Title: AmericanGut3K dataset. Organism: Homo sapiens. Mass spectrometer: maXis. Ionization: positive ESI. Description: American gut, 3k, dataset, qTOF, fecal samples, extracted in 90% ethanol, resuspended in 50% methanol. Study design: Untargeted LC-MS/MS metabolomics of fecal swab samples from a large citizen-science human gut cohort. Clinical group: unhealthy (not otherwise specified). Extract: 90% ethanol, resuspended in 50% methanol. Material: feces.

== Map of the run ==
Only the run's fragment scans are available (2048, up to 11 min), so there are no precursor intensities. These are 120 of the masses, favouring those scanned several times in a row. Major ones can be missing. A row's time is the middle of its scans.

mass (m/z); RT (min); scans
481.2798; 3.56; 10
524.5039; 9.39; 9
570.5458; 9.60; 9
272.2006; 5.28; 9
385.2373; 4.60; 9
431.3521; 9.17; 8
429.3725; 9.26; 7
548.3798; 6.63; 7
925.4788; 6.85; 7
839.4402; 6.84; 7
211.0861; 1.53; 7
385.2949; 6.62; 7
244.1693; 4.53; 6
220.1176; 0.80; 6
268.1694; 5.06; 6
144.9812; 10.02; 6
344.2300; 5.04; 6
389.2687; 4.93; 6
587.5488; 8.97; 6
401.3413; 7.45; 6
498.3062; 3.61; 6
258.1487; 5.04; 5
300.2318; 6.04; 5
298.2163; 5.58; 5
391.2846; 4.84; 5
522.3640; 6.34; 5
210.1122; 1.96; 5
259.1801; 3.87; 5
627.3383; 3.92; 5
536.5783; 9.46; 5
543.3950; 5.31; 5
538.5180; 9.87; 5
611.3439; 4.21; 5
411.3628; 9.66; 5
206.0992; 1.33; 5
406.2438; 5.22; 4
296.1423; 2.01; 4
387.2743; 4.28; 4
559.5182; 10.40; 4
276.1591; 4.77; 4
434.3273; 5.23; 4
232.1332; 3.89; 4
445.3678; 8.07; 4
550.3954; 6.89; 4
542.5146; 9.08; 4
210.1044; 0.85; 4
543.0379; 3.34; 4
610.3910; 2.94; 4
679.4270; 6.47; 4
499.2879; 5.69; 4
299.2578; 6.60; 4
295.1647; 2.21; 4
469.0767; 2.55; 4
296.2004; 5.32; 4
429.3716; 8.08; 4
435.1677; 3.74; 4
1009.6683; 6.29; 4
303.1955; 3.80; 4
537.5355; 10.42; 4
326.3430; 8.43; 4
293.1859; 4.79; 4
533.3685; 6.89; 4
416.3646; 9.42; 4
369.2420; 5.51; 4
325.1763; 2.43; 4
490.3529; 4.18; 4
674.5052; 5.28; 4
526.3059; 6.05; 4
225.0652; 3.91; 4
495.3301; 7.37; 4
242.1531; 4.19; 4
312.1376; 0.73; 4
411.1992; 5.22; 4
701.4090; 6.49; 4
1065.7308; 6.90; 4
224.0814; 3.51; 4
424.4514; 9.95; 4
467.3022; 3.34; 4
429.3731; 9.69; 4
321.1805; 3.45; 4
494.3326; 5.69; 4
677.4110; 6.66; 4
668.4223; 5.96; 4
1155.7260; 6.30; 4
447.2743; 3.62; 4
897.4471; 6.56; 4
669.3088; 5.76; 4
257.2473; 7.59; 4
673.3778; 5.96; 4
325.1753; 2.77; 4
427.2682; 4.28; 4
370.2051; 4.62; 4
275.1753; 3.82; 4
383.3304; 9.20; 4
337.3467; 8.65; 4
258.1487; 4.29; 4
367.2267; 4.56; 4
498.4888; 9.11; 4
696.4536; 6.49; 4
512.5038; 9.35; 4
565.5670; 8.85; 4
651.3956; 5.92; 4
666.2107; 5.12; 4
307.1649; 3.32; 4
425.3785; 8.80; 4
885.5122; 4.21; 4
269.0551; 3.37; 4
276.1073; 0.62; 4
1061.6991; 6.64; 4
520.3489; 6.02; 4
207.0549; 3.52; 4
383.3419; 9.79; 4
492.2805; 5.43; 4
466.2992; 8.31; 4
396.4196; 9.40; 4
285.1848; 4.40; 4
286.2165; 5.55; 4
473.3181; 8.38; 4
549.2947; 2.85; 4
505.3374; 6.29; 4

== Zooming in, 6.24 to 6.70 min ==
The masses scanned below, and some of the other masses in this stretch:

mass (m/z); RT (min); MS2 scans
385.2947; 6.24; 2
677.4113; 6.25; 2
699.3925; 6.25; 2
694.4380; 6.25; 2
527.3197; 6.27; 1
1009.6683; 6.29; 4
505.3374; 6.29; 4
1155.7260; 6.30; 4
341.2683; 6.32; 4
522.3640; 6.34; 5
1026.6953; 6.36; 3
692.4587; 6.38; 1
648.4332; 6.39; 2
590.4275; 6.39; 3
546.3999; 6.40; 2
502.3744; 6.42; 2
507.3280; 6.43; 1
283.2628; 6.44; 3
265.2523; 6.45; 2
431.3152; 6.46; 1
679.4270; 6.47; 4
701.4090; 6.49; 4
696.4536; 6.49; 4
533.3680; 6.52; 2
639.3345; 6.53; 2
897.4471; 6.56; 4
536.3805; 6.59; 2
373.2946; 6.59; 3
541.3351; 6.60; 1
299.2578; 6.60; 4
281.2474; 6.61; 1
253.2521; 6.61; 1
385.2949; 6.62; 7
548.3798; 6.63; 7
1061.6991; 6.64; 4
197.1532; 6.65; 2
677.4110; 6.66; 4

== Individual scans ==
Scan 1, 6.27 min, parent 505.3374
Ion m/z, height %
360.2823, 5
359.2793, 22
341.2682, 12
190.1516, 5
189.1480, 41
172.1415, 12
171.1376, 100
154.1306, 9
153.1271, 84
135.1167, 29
Level 2: Rha-C10-C10 | C26H48O9 | [M+H]+ | CCCCCCCC(CC(=O)O)OC(=O)CC(CCCCCCC)OC1OC(C)C(O)C(O)C1O Regioisomers cannot be ruled out by MS2. Compound class: Fatty Acyls.
Assigned peaks:
- 359.2793 C20H39O5+
- 341.2682 C20H37O4+
- 189.1480 C10H21O3+
- 171.1376 C10H19O2+
- 153.1271 C10H17O+
- 135.1167 C10H15+

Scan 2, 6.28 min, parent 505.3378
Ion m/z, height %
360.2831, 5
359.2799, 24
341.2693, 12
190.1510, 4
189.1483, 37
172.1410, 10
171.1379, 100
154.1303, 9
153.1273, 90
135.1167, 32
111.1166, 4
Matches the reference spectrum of Rha-C10-C10. Formula C26H48O9, ion [M+H]+, structure CCCCCCCC(CC(=O)O)OC(=O)CC(CCCCCCC)OC1OC(C)C(O)C(O)C1O. No standard was run, so an isomer is possible. Compound class: Lipids and lipid-like molecules > Fatty Acyls.
Assigned peaks:
- 359.2799 C20H39O5+
- 341.2693 C20H37O4+
- 189.1483 C10H21O3+
- 171.1379 C10H19O2+
- 153.1273 C10H17O+
- 135.1167 C10H15+
- 111.1166 C8H15+

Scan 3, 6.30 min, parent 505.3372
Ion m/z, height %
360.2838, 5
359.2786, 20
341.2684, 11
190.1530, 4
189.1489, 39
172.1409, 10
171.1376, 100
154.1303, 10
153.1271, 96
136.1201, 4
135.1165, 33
[M+H]+, C26H48O9, CCCCCCCC(CC(=O)O)OC(=O)CC(CCCCCCC)OC1OC(C)C(O)C(O)C1O, Rha-C10-C10 [level 2] Isomers are not excluded. Class: Lipids and lipid-like molecules > Fatty Acyls.
Assigned peaks:
- 359.2786 C20H39O5+
- 341.2684 C20H37O4+
- 189.1489 C10H21O3+
- 171.1376 C10H19O2+
- 153.1271 C10H17O+
- 135.1165 C10H15+

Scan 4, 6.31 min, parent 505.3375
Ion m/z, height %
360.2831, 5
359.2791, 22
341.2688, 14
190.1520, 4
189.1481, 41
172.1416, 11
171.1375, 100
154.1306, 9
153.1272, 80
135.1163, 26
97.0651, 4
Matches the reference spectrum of Rha-C10-C10. Formula C26H48O9, ion [M+H]+, structure CCCCCCCC(CC(=O)O)OC(=O)CC(CCCCCCC)OC1OC(C)C(O)C(O)C1O. A positional isomer or stereoisomer could give the same spectrum. Class: Lipids and lipid-like molecules > Fatty Acyls.
Assigned peaks:
- 359.2791 C20H39O5+
- 341.2688 C20H37O4+
- 189.1481 C10H21O3+
- 171.1375 C10H19O2+
- 153.1272 C10H17O+
- 135.1163 C10H15+
- 97.0651 C6H9O+

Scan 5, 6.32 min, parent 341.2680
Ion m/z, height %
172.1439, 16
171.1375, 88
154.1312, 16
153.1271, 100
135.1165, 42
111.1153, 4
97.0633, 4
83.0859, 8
Composition C20H37O4+; not identified further. Estimated probability 1.00.
Assigned peaks:
- 171.1375 C10H19O2+
- 153.1271 C10H17O+
- 135.1165 C10H15+
- 83.0859 C6H11+

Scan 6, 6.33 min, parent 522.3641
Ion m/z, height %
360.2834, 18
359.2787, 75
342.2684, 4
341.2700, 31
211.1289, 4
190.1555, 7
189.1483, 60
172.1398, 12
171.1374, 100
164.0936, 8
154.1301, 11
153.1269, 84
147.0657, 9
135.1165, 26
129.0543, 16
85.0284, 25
Comes out with scan 1, and the two masses fit one molecule, C26H48O9, as [M+H]+ there and [M+NH4]+ here. That would make the ion C26H52NO9+.
Assigned peaks:
- 359.2787 C20H39O5+
- 341.2700 C23H35NO+•
- 189.1483 C10H21O3+
- 171.1374 C10H19O2+
- 153.1269 C10H17O+
- 147.0657 C6H11O4+
- 135.1165 C10H15+
- 129.0543 C6H9O3+
- 85.0284 C4H5O2+

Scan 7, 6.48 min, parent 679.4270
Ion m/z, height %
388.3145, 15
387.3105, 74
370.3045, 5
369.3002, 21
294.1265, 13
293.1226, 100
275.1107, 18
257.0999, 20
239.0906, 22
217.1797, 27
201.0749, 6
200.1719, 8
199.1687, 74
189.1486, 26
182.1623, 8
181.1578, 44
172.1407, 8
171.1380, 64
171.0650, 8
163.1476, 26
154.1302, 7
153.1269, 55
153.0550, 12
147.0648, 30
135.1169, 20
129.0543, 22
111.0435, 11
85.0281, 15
Tentatively CCCCCCCCCC(CC(=O)OC(CCCCCCC)CC(=O)O)OC1OC(C)C(O)C(O)C1OC1OC(C)C(O)C(O)C1O or a related isomer (C34H62O13, [M+H]+). Estimated probability 0.52. Likely class: Fatty Acyls.
Ranked candidates for C34H62O13 [M+H]+:
- CCCCCCCCCC(CC(=O)OC(CCCCCCC)CC(=O)O)OC1OC(C)C(O)C(O)C1OC1OC(C)C(O)C(O)C1O (18%)
- CCCCCCCCCC(CC(=O)O)OC(=O)CC(CCCCCCC)OC1OC(C)C(O)C(O)C1OC1OC(C)C(O)C(O)C1O (14%)
- none of these (68%)
Assigned peaks:
- 387.3105 C22H43O5+
- 369.3002 C22H41O4+
- 293.1226 C12H21O8+
- 239.0906 C12H15O5+
- 217.1797 C12H25O3+
- 201.0749 C9H13O5+
- 199.1687 C12H23O2+
- 189.1486 C10H21O3+
- 181.1578 C12H21O+
- 171.1380 C10H19O2+
- 171.0650 C8H11O4+
- 163.1476 C12H19+
- 153.1269 C10H17O+
- 153.0550 C8H9O3+
- 147.0648 C6H11O4+
- 135.1169 C10H15+
- 129.0543 C6H9O3+
- 111.0435 C6H7O2+
- 85.0281 C4H5O2+

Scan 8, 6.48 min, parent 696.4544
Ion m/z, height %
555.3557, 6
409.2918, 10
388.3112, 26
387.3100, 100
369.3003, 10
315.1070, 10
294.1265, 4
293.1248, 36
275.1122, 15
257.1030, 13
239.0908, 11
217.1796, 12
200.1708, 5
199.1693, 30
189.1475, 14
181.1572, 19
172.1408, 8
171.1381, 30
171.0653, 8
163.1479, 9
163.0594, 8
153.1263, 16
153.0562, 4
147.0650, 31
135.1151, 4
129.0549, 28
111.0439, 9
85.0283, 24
Comes out with scan 7, and together they fit one molecule, C34H62O13, as [M+H]+ there and [M+NH4]+ here. The ion is then C34H66NO13+.
Assigned peaks:
- 387.3100 C22H43O5+
- 369.3003 C22H41O4+
- 315.1070 C14H19O8+
- 293.1248 C15H19NO5+•
- 275.1122 C12H19O7+
- 257.1030 C15H15NO3+•
- 239.0908 C12H15O5+
- 217.1796 C12H25O3+
- 199.1693 C12H23O2+
- 189.1475 C10H21O3+
- 171.1381 C10H19O2+
- 171.0653 C8H11O4+
- 163.1479 C12H19+
- 163.0594 C6H11O5+
- 153.1263 C10H17O+
- 147.0650 C6H11O4+
- 129.0549 C6H9O3+
- 111.0439 C6H7O2+
- 85.0283 C4H5O2+

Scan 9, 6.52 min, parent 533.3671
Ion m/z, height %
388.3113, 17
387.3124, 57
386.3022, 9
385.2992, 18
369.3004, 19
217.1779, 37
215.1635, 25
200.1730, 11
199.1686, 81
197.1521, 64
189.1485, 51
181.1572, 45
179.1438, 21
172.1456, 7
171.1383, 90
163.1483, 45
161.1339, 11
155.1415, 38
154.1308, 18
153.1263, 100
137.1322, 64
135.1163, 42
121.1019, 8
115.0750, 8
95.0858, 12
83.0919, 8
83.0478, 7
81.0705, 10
C28H53O9+; most likely C28H52O9 as [M+H]+. No structure assigned. Estimated probability 0.95. Likely class: Fatty Acyls.
Ranked candidates for C28H52O9 [M+H]+:
- CCCCCCCCCC(CC(=O)OC(CCCCCCC)CC(=O)O)OC1OC(C)C(O)C(O)C1O (20%)
- CCCCCCCCCC(CC(=O)O)OC(=O)CC(CCCCCCC)OC1OC(C)C(O)C(O)C1O (18%)
- none of these (62%)
Assigned peaks:
- 369.3004 C22H41O4+
- 215.1635 C12H23O3+
- 199.1686 C12H23O2+
- 189.1485 C10H21O3+
- 171.1383 C10H19O2+
- 163.1483 C12H19+
- 153.1263 C10H17O+
- 137.1322 C10H17+
- 135.1163 C10H15+
- 121.1019 C9H13+
- 115.0750 C6H11O2+
- 95.0858 C7H11+
- 81.0705 C6H9+

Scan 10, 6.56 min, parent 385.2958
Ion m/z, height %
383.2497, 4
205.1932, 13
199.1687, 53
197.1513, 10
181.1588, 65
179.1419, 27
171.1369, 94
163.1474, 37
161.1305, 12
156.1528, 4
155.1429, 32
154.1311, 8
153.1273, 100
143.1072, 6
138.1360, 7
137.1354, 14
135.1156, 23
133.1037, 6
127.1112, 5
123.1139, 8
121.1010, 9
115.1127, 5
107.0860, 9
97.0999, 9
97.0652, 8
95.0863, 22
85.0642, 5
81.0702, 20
C22H41O5+; most likely C22H40O5 as [M+H]+. No structure assigned. Estimated probability 0.77.
Assigned peaks:
- 199.1687 C12H23O2+
- 181.1588 C12H21O+
- 179.1419 C12H19O+
- 171.1369 C10H19O2+
- 163.1474 C12H19+
- 155.1429 C10H19O+
- 153.1273 C10H17O+
- 143.1072 C8H15O2+
- 135.1156 C10H15+
- 127.1112 C8H15O+
- 121.1010 C9H13+
- 107.0860 C8H11+
- 97.0652 C6H9O+
- 95.0863 C7H11+
- 85.0642 C5H9O+
- 81.0702 C6H9+

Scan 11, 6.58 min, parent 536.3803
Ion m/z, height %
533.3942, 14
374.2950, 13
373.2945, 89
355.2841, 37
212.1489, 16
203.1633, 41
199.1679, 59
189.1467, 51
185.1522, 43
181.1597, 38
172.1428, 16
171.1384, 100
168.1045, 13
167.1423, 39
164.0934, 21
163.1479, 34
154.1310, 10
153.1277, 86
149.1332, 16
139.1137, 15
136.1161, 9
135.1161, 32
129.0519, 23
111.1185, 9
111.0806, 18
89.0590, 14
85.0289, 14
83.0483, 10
Small ions: 171.1384 C10H19O2+, 163.1479 C12H19+, 153.1277 C10H17O+, 135.1161 C10H15+, 111.0806 C7H11O+, 89.0590 C4H9O2+, 85.0289 C4H5O2+. Formula: undetermined. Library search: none.

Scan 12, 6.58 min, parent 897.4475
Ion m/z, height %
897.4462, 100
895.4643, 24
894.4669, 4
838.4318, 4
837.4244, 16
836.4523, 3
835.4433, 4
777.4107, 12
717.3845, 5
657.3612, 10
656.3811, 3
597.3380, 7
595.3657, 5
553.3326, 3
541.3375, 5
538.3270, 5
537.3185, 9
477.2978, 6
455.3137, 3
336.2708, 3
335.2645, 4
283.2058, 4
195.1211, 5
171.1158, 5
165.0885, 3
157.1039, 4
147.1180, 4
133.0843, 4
Ion formula probably C43H70NaO18+. This scan alone may not settle the call. Estimated probability 0.71.
Assigned peaks:
- 897.4462 precursor
- 836.4523 C42H69NaO15+•
- 835.4433 C42H68NaO15+ loss of CH2O3
- 717.3845 C30H62NaO17+
- 657.3612 C35H54NaO10+
- 597.3380 C33H50NaO8+
- 553.3326 C28H50NaO9+
- 541.3375 C29H49O9+
- 538.3270 C31H47NaO6+•
- 537.3185 C31H46NaO6+
- 283.2058 C20H27O+
- 171.1158 C13H15+
- 165.0885 C8H14NaO2+

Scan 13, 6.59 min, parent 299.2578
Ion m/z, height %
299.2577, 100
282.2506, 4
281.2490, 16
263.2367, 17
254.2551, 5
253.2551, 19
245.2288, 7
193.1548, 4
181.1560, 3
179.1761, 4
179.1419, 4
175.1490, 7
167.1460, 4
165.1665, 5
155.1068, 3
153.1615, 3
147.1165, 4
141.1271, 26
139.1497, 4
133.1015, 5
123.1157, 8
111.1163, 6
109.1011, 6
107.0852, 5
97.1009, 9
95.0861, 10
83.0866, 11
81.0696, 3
Composition C18H35O3+; not identified further. This scan alone may not settle the call.

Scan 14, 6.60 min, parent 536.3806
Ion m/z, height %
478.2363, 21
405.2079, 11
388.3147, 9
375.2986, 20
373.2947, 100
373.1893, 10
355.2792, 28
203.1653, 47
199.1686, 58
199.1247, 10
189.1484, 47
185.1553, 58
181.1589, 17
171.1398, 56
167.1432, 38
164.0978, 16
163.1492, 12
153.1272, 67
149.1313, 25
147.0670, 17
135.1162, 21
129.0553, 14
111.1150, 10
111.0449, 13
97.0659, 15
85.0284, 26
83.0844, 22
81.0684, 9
Small ions: 167.1432 C11H19O+, 153.1272 C10H17O+, 135.1162 C10H15+, 85.0284 C4H5O2+. Formula: undetermined. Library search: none.

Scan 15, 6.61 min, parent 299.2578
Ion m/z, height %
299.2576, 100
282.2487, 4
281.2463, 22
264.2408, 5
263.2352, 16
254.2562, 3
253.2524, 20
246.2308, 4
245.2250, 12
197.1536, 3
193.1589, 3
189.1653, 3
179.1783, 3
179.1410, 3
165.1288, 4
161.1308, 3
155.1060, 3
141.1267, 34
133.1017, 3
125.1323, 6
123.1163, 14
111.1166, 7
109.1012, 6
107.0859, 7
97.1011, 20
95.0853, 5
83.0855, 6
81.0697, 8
Composition C18H35O3+; not identified further. Estimated probability 1.00. Likely class: Fatty Acyls.
Assigned peaks:
- 299.2576 precursor
- 281.2463 C18H33O2+ loss of H2O
- 253.2524 C17H33O+ loss of CH2O2
- 245.2250 C18H29+ loss of 3 H2O
- 197.1536 C12H21O2+
- 179.1783 C13H23+
- 155.1060 C9H15O2+
- 141.1267 C9H17O+
- 133.1017 C10H13+
- 125.1323 C9H17+
- 123.1163 C9H15+
- 111.1166 C8H15+
- 109.1012 C8H13+
- 107.0859 C8H11+
- 97.1011 C7H13+
- 95.0853 C7H11+
- 83.0855 C6H11+
- 81.0697 C6H9+

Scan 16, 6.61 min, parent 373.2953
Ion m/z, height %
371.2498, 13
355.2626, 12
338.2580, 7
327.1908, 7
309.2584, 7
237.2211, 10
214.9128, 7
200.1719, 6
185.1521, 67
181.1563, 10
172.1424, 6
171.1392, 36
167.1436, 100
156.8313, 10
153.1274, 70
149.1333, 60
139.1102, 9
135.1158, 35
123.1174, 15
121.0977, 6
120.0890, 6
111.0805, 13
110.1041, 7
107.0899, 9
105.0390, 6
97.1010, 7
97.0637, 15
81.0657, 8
Ion formula probably C21H41O5+. This scan alone may not settle the call. Estimated probability 0.88.
Assigned peaks:
- 237.2211 C16H29O+
- 167.1436 C11H19O+
- 153.1274 C10H17O+
- 135.1158 C10H15+
- 123.1174 C9H15+
- 111.0805 C7H11O+
- 97.1010 C7H13+
- 97.0637 C6H9O+

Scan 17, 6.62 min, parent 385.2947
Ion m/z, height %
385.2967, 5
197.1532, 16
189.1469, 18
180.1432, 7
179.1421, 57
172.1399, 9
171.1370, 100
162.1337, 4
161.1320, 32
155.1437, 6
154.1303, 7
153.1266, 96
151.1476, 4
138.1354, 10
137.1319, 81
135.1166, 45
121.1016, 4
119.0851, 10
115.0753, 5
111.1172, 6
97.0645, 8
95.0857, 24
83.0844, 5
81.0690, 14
Ion formula probably C22H41O5+. Estimated probability 0.72.
Assigned peaks:
- 385.2967 precursor
- 197.1532 C12H21O2+
- 179.1421 C12H19O+
- 171.1370 C10H19O2+
- 161.1320 C12H17+
- 155.1437 C10H19O+
- 153.1266 C10H17O+
- 151.1476 C11H19+
- 137.1319 C10H17+
- 135.1166 C10H15+
- 121.1016 C9H13+
- 119.0851 C9H11+
- 115.0753 C6H11O2+
- 111.1172 C8H15+
- 97.0645 C6H9O+
- 95.0857 C7H11+
- 81.0690 C6H9+

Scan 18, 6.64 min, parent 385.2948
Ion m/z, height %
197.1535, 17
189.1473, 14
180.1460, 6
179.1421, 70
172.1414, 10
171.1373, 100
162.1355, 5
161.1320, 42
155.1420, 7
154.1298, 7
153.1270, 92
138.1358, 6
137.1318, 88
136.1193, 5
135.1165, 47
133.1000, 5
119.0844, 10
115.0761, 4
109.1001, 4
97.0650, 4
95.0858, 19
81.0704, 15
Ion formula probably C22H41O5+. Estimated probability 0.72.
Assigned peaks:
- 197.1535 C12H21O2+
- 189.1473 C10H21O3+
- 179.1421 C12H19O+
- 171.1373 C10H19O2+
- 161.1320 C12H17+
- 155.1420 C10H19O+
- 153.1270 C10H17O+
- 137.1318 C10H17+
- 135.1165 C10H15+
- 133.1000 C10H13+
- 119.0844 C9H11+
- 115.0761 C6H11O2+
- 109.1001 C8H13+
- 97.0650 C6H9O+
- 95.0858 C7H11+
- 81.0704 C6H9+

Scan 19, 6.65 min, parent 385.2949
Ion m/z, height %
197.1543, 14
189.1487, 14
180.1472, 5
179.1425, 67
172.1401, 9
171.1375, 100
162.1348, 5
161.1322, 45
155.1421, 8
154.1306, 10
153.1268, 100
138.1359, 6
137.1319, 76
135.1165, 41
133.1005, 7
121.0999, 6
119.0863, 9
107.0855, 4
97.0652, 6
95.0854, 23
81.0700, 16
Ion formula probably C22H41O5+. Estimated probability 0.72.
Assigned peaks:
- 189.1487 C10H21O3+
- 179.1425 C12H19O+
- 171.1375 C10H19O2+
- 161.1322 C12H17+
- 155.1421 C10H19O+
- 153.1268 C10H17O+
- 137.1319 C10H17+
- 135.1165 C10H15+
- 133.1005 C10H13+
- 107.0855 C8H11+
- 97.0652 C6H9O+
- 95.0854 C7H11+
- 81.0700 C6H9+

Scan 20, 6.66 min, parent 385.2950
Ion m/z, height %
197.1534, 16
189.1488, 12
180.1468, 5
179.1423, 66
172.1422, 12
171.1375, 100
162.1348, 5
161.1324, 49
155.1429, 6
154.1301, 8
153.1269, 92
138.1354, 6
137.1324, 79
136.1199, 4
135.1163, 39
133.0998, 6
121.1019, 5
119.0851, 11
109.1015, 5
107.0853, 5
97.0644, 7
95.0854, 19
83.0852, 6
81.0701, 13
Ion formula probably C22H41O5+. Estimated probability 0.72.
Assigned peaks:
- 197.1534 C12H21O2+
- 189.1488 C10H21O3+
- 179.1423 C12H19O+
- 171.1375 C10H19O2+
- 161.1324 C12H17+
- 155.1429 C10H19O+
- 153.1269 C10H17O+
- 137.1324 C10H17+
- 135.1163 C10H15+
- 121.1019 C9H13+
- 119.0851 C9H11+
- 109.1015 C8H13+
- 107.0853 C8H11+
- 97.0644 C6H9O+
- 95.0854 C7H11+
- 83.0852 C6H11+
- 81.0701 C6H9+

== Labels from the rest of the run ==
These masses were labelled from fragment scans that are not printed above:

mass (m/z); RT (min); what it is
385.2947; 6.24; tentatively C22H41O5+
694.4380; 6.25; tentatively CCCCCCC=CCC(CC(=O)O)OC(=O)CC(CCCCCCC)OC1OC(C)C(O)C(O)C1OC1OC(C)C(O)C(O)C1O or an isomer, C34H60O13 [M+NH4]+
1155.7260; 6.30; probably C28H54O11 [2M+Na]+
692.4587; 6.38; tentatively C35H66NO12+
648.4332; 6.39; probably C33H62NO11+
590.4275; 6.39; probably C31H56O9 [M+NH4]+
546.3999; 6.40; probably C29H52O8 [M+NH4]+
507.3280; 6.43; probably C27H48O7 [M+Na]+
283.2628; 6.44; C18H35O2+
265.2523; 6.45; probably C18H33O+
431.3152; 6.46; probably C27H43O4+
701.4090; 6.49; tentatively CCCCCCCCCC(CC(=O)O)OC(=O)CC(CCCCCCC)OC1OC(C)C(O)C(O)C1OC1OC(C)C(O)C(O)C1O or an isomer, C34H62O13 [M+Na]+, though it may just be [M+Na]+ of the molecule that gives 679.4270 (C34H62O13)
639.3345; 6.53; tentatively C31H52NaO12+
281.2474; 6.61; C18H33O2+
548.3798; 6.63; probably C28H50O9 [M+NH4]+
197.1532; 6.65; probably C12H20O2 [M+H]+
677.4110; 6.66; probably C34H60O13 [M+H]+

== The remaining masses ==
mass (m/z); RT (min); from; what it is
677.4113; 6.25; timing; probably [M+H]+ of the molecule that gives 694.4380 (C34H60O13)
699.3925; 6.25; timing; probably [M+Na]+ of the molecule that gives 694.4380 (C34H60O13)
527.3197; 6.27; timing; probably [M+Na]+ of the molecule that gives 505.3374 (putatively Rha-C10-C10 or an isomer)
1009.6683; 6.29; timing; probably [2M+H]+ of the molecule that gives 505.3374 (putatively Rha-C10-C10 or an isomer)
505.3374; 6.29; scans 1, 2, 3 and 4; putatively Rha-C10-C10 or an isomer, C26H48O9 [M+H]+
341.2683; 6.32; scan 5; C20H37O4+
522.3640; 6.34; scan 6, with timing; probably [M+NH4]+ of the molecule that gives 505.3374 (putatively Rha-C10-C10 or an isomer)
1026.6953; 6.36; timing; probably [2M+NH4]+ of the molecule that gives 505.3374 (putatively Rha-C10-C10 or an isomer)
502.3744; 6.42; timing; probably [M+NH4]+ of the molecule that gives 507.3280 (C27H48O7)
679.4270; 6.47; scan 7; tentatively CCCCCCCCCC(CC(=O)OC(CCCCCCC)CC(=O)O)OC1OC(C)C(O)C(O)C1OC1OC(C)C(O)C(O)C1O or an isomer, C34H62O13 [M+H]+
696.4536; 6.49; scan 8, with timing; probably [M+NH4]+ of the molecule that gives 679.4270 (C34H62O13)
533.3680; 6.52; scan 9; probably C28H52O9 [M+H]+
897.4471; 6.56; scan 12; tentatively C43H70NaO18+
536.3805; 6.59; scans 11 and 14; no label
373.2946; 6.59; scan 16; tentatively C21H41O5+
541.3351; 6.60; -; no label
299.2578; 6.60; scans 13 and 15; probably C18H35O3+
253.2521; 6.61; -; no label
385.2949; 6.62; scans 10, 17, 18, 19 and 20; probably C22H40O5 [M+H]+
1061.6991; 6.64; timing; probably [2M+H]+ of the molecule that gives 548.3798 (C28H50O9)

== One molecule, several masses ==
- At 6.25 min, 3 masses probably come from one molecule, tentatively CCCCCCC=CCC(CC(=O)O)OC(=O)CC(CCCCCCC)OC1OC(C)C(O)C(O)C1OC1OC(C)C(O)C(O)C1O or an isomer (C34H60O13): 694.4380 [M+NH4]+, 677.4113 [M+H]+ and 699.3925 [M+Na]+.
- At 6.29 min, 5 masses probably come from one molecule, putatively Rha-C10-C10 or an isomer (C26H48O9): 505.3374 [M+H]+, 527.3197 [M+Na]+, 522.3640 [M+NH4]+, 1009.6683 [2M+H]+ and 1026.6953 [2M+NH4]+.
- At 6.43 min, 2 masses probably come from one molecule, C27H48O7: 507.3280 [M+Na]+ and 502.3744 [M+NH4]+.
- At 6.47 min, 2 masses probably come from one molecule, tentatively CCCCCCCCCC(CC(=O)OC(CCCCCCC)CC(=O)O)OC1OC(C)C(O)C(O)C1OC1OC(C)C(O)C(O)C1O or an isomer (C34H62O13): 679.4270 [M+H]+ and 696.4536 [M+NH4]+.
- At 6.63 min, 2 masses probably come from one molecule, C28H50O9: 548.3798 [M+NH4]+ and 1061.6991 [2M+H]+.